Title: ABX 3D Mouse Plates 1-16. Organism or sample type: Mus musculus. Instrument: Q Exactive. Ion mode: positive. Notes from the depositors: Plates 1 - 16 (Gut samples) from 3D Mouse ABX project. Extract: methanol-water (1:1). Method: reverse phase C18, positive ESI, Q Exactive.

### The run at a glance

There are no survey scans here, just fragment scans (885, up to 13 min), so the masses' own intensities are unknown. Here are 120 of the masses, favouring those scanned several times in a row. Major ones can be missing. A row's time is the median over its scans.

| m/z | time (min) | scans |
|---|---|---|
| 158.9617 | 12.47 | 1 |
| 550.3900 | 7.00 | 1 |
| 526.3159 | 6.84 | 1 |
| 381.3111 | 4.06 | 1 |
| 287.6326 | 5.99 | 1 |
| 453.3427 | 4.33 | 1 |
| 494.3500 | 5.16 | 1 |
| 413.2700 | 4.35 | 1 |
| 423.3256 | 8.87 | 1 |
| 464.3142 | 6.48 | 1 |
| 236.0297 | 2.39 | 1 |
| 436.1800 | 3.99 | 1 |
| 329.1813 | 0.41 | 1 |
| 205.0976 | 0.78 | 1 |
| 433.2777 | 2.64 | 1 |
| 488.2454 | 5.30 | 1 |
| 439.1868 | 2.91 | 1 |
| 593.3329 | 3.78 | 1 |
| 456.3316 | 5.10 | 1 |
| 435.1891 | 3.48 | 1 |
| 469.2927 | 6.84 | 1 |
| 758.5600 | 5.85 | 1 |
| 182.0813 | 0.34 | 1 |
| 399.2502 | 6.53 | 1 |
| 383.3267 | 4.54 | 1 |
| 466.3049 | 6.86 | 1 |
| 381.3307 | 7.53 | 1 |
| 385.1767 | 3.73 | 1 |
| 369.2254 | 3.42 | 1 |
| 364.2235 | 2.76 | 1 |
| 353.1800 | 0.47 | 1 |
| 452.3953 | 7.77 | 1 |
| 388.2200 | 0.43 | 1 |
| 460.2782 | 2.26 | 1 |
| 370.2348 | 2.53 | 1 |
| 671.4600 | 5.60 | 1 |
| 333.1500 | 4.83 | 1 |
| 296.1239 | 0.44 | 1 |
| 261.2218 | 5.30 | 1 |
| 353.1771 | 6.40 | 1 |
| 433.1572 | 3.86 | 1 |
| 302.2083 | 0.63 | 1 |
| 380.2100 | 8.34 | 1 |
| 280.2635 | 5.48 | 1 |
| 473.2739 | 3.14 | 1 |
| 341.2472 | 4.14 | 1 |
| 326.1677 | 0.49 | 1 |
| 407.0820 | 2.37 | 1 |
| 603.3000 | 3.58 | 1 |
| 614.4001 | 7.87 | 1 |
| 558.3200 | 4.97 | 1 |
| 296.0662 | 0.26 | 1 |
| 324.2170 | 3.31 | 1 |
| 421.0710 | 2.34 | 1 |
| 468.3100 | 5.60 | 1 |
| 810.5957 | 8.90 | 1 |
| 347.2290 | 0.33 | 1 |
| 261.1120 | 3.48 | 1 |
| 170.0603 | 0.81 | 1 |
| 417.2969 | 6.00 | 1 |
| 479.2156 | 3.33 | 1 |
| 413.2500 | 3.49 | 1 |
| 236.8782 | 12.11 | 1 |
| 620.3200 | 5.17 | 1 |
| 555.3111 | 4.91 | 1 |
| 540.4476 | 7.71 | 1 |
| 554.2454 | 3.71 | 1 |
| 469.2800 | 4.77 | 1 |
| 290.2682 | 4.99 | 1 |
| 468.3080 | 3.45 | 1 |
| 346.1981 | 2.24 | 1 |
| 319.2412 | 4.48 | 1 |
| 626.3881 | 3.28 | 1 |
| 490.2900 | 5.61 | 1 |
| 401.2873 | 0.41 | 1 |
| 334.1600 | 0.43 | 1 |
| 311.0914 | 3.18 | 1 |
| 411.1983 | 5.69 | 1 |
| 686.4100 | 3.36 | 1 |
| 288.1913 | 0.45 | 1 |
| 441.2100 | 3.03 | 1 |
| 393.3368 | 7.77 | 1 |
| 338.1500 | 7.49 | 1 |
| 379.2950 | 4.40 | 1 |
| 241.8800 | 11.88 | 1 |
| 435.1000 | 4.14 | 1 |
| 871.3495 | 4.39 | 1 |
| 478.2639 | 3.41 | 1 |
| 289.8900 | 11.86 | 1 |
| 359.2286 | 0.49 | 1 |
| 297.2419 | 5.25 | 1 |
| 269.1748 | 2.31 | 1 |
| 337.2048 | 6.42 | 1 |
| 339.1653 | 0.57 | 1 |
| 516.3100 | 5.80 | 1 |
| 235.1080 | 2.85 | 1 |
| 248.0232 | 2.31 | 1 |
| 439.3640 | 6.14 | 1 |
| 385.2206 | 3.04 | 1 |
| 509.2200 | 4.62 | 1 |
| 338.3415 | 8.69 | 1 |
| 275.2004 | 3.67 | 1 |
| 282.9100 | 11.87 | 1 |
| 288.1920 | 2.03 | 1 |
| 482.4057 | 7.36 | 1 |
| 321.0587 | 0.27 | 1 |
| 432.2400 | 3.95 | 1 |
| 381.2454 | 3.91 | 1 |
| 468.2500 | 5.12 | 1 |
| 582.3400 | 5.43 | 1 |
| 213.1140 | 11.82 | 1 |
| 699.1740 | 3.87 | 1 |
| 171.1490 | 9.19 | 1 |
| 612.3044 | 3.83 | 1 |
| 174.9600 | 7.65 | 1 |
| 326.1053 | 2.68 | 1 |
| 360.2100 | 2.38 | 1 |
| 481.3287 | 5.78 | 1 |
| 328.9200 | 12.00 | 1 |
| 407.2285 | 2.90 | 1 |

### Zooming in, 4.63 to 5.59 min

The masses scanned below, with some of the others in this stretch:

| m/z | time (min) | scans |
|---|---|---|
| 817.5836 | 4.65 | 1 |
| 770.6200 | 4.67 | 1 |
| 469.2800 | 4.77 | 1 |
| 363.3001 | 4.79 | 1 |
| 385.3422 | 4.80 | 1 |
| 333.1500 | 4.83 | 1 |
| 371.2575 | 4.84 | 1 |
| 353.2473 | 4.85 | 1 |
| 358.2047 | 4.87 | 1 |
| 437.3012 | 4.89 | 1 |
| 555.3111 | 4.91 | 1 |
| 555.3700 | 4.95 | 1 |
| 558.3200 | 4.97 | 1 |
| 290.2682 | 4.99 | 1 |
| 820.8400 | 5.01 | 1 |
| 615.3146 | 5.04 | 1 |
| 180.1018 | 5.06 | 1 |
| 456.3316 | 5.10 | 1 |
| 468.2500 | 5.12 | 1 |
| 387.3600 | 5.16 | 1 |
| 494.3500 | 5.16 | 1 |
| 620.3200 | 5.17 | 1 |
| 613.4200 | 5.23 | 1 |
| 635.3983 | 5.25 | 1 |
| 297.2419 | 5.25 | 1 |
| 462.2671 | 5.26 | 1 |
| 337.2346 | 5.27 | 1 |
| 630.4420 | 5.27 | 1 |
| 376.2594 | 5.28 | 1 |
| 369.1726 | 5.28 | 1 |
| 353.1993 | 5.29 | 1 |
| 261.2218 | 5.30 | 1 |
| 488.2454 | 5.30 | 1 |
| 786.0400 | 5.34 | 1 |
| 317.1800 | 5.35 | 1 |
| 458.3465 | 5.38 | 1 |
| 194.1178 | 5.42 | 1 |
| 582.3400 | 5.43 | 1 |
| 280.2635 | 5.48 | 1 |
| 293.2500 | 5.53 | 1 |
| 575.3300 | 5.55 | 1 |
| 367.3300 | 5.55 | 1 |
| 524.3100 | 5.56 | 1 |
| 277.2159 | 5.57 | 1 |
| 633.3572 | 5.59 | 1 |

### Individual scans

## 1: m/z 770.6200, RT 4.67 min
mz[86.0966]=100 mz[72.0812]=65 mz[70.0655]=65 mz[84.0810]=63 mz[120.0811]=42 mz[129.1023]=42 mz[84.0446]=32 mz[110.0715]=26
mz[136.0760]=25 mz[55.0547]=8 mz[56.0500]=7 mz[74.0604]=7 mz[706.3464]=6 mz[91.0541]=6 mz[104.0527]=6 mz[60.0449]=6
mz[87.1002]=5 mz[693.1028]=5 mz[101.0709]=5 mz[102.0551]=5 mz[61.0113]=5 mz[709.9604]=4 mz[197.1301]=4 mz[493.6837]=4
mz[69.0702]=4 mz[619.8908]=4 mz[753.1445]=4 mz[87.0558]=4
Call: Fragments with one fitting formula: 136.0760 C8H10NO+, 129.1023 C6H13N2O+, 120.0811 C8H10N+, 110.0715 C5H8N3+, 91.0541 C7H7+, 86.0966 C5H12N+, 84.0810 C5H10N+, 84.0446 C4H6NO+, 74.0604 C3H8NO+, 72.0812 C4H10N+, 70.0655 C4H8N+, 60.0449 C2H6NO+, 56.0500 C3H6N+, 55.0547 C4H7+.

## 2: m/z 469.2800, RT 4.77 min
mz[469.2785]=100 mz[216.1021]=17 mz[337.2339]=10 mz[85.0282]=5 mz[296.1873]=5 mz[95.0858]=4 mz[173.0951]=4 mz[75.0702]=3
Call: Fragments with one fitting formula: 95.0858 C7H11+, 85.0282 C4H5O2+.

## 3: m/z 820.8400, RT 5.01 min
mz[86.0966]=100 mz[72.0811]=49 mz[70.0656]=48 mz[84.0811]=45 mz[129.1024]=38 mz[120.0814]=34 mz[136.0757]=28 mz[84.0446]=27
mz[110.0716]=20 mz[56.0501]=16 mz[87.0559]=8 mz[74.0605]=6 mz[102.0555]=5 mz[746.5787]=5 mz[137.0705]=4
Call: Fragments with one fitting formula: 129.1024 C6H13N2O+, 120.0814 C8H10N+, 102.0555 C4H8NO2+, 87.0559 C3H7N2O+, 86.0966 C5H12N+, 84.0811 C5H10N+, 84.0446 C4H6NO+, 74.0605 C3H8NO+, 72.0811 C4H10N+, 70.0656 C4H8N+, 56.0501 C3H6N+.

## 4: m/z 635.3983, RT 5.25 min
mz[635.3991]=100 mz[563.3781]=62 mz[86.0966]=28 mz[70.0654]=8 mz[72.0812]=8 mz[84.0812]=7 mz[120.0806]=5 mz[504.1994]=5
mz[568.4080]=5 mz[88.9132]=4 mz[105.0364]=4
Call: Fragments with one fitting formula: 120.0806 C8H10N+, 86.0966 C5H12N+, 84.0812 C5H10N+, 72.0812 C4H10N+, 70.0654 C4H8N+.

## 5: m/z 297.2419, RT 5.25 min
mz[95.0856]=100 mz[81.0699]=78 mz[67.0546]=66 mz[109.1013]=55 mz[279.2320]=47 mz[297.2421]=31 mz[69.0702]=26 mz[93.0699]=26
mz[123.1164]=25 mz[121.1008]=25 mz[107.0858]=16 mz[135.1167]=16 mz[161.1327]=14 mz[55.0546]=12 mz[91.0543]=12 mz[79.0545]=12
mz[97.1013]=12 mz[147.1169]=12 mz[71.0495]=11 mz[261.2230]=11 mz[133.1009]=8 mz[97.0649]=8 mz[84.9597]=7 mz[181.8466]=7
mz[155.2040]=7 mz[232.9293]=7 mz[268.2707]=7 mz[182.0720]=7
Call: Tentatively the lipid FA 18:1;O2 (C18H34O4, [M+H-H2O]+).
Annotated peaks: 55.0546 = C4H7+; 67.0546 = C5H7+; 69.0702 = C5H9+; 71.0495 = C4H7O+; 79.0545 = C6H7+; 81.0699 = C6H9+; 91.0543 = C7H7+; 93.0699 = C7H9+; 95.0856 = C7H11+; 97.0649 = C6H9O+; 97.1013 = C7H13+; 107.0858 = C8H11+; 109.1013 = C8H13+; 121.1008 = C9H13+; 123.1164 = C9H15+; 133.1009 = C10H13+; 135.1167 = C10H15+; 147.1169 = C11H15+; 161.1327 = C12H17+; 261.2230 = C18H29O+ (2 H2O lost); 279.2320 = C18H31O2+ (H2O lost); 297.2421 = C18H33O3+ (precursor)

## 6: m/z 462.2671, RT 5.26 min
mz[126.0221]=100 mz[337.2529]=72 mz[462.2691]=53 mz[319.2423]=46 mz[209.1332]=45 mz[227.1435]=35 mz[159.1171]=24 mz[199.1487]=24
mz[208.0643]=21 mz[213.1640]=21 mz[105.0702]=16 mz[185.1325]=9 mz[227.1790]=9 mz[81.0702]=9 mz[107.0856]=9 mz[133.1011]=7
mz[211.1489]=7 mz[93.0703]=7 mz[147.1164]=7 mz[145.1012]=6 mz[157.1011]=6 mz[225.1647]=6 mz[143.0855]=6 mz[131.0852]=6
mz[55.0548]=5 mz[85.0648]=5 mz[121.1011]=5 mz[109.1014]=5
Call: Ion formula probably C26H40NO4S+.
Annotated peaks: 55.0548 = C4H7+; 81.0702 = C6H9+; 85.0648 = C5H9O+; 93.0703 = C7H9+; 105.0702 = C8H9+; 107.0856 = C8H11+; 109.1014 = C8H13+; 121.1011 = C9H13+; 126.0221 = C2H8NO3S+; 131.0852 = C10H11+; 133.1011 = C10H13+; 143.0855 = C11H11+; 145.1012 = C11H13+; 147.1164 = C11H15+; 157.1011 = C12H13+; 159.1171 = C12H15+; 185.1325 = C14H17+; 199.1487 = C15H19+; 208.0643 = C7H14NO4S+; 209.1332 = C16H17+; 211.1489 = C16H19+; 213.1640 = C16H21+; 225.1647 = C17H21+; 227.1435 = C16H19O+; 227.1790 = C17H23+; 319.2423 = C24H31+; 337.2529 = C24H33O+; 462.2691 = C26H40NO4S+ (precursor)

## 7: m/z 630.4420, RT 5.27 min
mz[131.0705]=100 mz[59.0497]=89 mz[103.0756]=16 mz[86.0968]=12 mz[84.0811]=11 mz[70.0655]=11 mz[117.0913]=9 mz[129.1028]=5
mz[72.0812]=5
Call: Ion formula probably C30H64NO12+.
Annotated peaks: 59.0497 = C3H7O+; 103.0756 = C5H11O2+; 117.0913 = C6H13O2+; 131.0705 = C6H11O3+
Chance of each structure for C30H60O12 [M+NH4]+: CC(O)COC(C)COC(C)COC(C)COC(C)COC(C)COC(C)COC(C)COC(C)COC(C)C(=O)O (in silico) 7%; CC(O)COC(C)COC(C)COC(C)COC(C)COC(C)COC(C)COC(C)COC(C)COCCC(=O)O 4%; other 89%

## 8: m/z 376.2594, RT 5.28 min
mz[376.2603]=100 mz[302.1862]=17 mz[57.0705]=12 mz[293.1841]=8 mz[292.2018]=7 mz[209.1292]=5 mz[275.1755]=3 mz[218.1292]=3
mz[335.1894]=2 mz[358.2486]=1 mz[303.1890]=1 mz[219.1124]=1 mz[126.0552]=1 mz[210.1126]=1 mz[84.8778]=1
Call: Likely CC(C)(C)C(=O)Nc1cc(NC(=O)C(C)(C)C)cc(NC(=O)C(C)(C)C)c1 (C21H33N3O3, [M+H]+).
Annotated peaks: 57.0705 = C4H9+ from *C(C)(C)C; 126.0552 = C6H8NO2+; 209.1292 = C11H17N2O2+; 210.1126 = C11H16NO3+; 218.1292 = C12H16N3O+; 219.1124 = C12H15N2O2+; 275.1755 = C16H23N2O2+ from *c1cc(NC(=O)C(C)(C)C)cc(NC(=O)C(C)(C)C)c1; 292.2018 = C16H26N3O2+ from *Nc1cc(NC(=O)C(C)(C)C)cc(NC(=O)C(C)(C)C)c1; 302.1862 = C17H24N3O2+ (C4H10O lost); 358.2486 = C21H32N3O2+ (H2O lost); 376.2603 = C21H34N3O3+ (precursor)
Chance of each structure for C21H33N3O3 [M+H]+: CC(C)(C)C(=O)Nc1cc(NC(=O)C(C)(C)C)cc(NC(=O)C(C)(C)C)c1 75%; other 25%

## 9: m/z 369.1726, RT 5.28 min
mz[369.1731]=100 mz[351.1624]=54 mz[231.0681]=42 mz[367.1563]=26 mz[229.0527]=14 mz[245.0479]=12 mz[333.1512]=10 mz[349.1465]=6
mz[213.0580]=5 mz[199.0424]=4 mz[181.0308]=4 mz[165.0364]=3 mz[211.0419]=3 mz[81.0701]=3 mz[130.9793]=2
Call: Probably not a sample metabolite as such: iron adduct ion, FeC18H33O4+.

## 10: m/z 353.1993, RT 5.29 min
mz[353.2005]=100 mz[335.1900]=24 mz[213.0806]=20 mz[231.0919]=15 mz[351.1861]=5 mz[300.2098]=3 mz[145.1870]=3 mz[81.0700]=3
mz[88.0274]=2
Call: Likely metal adduct ion.

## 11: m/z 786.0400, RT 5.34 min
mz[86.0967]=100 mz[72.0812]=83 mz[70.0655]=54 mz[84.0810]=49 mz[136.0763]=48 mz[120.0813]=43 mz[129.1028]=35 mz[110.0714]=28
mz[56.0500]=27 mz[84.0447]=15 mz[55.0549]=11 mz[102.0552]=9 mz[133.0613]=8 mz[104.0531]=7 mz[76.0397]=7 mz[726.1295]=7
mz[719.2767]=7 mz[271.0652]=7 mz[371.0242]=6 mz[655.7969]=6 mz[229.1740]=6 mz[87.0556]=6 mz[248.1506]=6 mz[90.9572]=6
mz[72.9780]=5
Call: Fragments with one fitting formula: 136.0763 C8H10NO+, 129.1028 C6H13N2O+, 120.0813 C8H10N+, 110.0714 C5H8N3+, 102.0552 C4H8NO2+, 87.0556 C3H7N2O+, 86.0967 C5H12N+, 84.0810 C5H10N+, 84.0447 C4H6NO+, 76.0397 C2H6NO2+, 72.0812 C4H10N+, 70.0655 C4H8N+, 56.0500 C3H6N+, 55.0549 C4H7+.

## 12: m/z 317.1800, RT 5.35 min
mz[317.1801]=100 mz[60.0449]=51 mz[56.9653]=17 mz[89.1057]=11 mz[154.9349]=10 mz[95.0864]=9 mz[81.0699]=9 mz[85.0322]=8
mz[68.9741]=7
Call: Fragments with one fitting formula: 95.0864 C7H11+, 81.0699 C6H9+, 60.0449 C2H6NO+.

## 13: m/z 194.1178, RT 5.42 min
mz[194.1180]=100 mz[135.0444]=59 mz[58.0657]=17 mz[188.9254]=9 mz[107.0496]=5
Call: [M]+ of C11H16NO2; best candidate, uncertain: (4-carboxyphenyl)methyl-trimethylazanium, C[N+](C)(C)Cc1ccc(C(=O)O)cc1.
Annotated peaks: 58.0657 = C3H8N+; 107.0496 = C7H7O+ (C4H9NO lost); 135.0444 = C8H7O2+ (C3H9N lost); 194.1180 = C11H16NO2+ (precursor)
Chance of each structure for C11H16NO2 [M]+: (4-carboxyphenyl)methyl-trimethylazanium, C[N+](C)(C)Cc1ccc(C(=O)O)cc1 57%; (3-carboxyphenyl)methyl-trimethylazanium, C[N+](C)(C)Cc1cccc(C(=O)O)c1 6%; other 37%

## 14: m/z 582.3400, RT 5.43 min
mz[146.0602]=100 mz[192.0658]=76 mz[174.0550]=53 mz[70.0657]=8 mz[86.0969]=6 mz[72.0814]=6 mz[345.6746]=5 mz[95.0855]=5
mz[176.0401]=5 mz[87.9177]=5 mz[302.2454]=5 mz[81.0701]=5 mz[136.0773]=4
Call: Ion formula probably C34H48NO7+.
Annotated peaks: 70.0657 = C4H8N+; 72.0814 = C4H10N+; 81.0701 = C6H9+; 86.0969 = C5H12N+; 95.0855 = C7H11+; 146.0602 = C9H8NO+; 174.0550 = C10H8NO2+; 192.0658 = C10H10NO3+

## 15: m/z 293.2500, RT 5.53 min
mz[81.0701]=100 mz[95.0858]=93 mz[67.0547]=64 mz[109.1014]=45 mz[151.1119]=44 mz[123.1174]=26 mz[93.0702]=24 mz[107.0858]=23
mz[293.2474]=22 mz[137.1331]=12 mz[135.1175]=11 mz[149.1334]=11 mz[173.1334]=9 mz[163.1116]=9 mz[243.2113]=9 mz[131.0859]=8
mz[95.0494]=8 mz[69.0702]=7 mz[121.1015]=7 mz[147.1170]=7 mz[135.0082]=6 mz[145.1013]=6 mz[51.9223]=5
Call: Ion formula probably C19H33O2+.
Annotated peaks: 67.0547 = C5H7+; 69.0702 = C5H9+; 81.0701 = C6H9+; 93.0702 = C7H9+; 95.0494 = C6H7O+; 95.0858 = C7H11+; 107.0858 = C8H11+; 109.1014 = C8H13+; 121.1015 = C9H13+; 123.1174 = C9H15+; 131.0859 = C10H11+; 135.1175 = C10H15+; 137.1331 = C10H17+; 145.1013 = C11H13+; 147.1170 = C11H15+; 149.1334 = C11H17+; 151.1119 = C10H15O+; 163.1116 = C11H15O+; 243.2113 = C18H27+; 293.2474 = C19H33O2+ (precursor)

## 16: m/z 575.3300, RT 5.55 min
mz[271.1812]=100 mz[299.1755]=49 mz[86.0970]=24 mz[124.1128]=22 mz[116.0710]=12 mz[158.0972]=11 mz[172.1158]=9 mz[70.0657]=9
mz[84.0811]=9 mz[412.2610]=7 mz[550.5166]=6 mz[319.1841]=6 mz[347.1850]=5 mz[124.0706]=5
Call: Formula candidates: C29H48N2NaO8+ 0.33. Fragments with one fitting formula: 158.0972 C11H12N+, 124.1128 C8H14N+, 116.0710 C5H10NO2+, 86.0970 C5H12N+, 84.0811 C5H10N+, 70.0657 C4H8N+.

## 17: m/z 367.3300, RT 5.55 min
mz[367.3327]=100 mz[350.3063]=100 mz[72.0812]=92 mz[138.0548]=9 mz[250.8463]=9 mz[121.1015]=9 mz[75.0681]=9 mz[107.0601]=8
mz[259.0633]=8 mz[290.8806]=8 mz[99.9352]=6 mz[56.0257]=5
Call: Ion formula probably C22H43N2O2+.
Annotated peaks: 72.0812 = C4H10N+; 107.0601 = C6H7N2+; 121.1015 = C9H13+; 138.0548 = C7H8NO2+; 350.3063 = C22H40NO2+ (NH3 lost); 367.3327 = C22H43N2O2+ (precursor)

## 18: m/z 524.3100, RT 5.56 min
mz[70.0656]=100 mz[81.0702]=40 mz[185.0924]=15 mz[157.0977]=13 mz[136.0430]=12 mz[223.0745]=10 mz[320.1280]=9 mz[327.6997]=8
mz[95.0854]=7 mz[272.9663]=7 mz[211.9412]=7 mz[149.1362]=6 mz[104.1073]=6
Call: Fragments with one fitting formula: 157.0977 C7H13N2O2+, 104.1073 C5H14NO+, 95.0854 C7H11+, 81.0702 C6H9+, 70.0656 C4H8N+.

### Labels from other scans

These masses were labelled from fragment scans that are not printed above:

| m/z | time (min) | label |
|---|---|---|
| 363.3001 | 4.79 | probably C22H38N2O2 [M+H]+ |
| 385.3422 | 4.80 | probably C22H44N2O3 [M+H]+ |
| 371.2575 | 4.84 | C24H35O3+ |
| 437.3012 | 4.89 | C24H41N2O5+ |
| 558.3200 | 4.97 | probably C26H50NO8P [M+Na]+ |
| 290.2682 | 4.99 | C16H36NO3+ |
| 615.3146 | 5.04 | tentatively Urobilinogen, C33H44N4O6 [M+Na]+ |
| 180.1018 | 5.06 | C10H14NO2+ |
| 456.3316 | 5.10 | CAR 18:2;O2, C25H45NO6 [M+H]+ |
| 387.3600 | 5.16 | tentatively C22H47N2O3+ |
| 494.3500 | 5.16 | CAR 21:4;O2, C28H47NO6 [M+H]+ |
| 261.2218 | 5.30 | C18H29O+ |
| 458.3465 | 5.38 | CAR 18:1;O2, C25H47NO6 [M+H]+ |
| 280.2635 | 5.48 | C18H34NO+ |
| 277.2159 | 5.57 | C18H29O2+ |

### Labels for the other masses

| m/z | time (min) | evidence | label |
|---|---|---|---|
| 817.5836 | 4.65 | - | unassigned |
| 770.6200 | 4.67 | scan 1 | unassigned |
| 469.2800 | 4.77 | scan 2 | unassigned |
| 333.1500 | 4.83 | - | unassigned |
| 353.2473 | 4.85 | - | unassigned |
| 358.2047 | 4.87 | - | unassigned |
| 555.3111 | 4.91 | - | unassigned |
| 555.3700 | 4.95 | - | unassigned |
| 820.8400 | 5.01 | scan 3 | unassigned |
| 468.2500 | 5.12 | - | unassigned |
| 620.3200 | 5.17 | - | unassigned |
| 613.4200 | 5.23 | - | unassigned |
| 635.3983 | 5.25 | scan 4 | unassigned |
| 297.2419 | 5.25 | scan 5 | tentatively FA 18:1;O2, C18H34O4 [M+H-H2O]+ |
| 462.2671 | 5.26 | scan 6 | tentatively C26H40NO4S+ |
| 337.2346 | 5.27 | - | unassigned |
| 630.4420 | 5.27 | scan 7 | tentatively C30H64NO12+ |
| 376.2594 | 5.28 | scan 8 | likely CC(C)(C)C(=O)Nc1cc(NC(=O)C(C)(C)C)cc(NC(=O)C(C)(C)C)c1, C21H33N3O3 [M+H]+, usually a lab contaminant |
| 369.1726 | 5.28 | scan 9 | probably an iron adduct ion |
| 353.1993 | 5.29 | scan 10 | probably a metal adduct ion |
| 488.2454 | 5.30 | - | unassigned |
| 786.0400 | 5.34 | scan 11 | unassigned |
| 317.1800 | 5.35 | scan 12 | unassigned |
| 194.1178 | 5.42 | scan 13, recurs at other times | tentatively (4-carboxyphenyl)methyl-trimethylazanium, C11H16NO2 [M]+, usually a lab contaminant (perhaps background, or a peak's tail) |
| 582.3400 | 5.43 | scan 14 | tentatively C34H48NO7+ |
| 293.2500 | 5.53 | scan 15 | tentatively C19H33O2+ |
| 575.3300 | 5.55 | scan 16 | unassigned |
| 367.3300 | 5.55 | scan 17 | tentatively C22H43N2O2+ |
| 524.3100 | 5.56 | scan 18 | unassigned |
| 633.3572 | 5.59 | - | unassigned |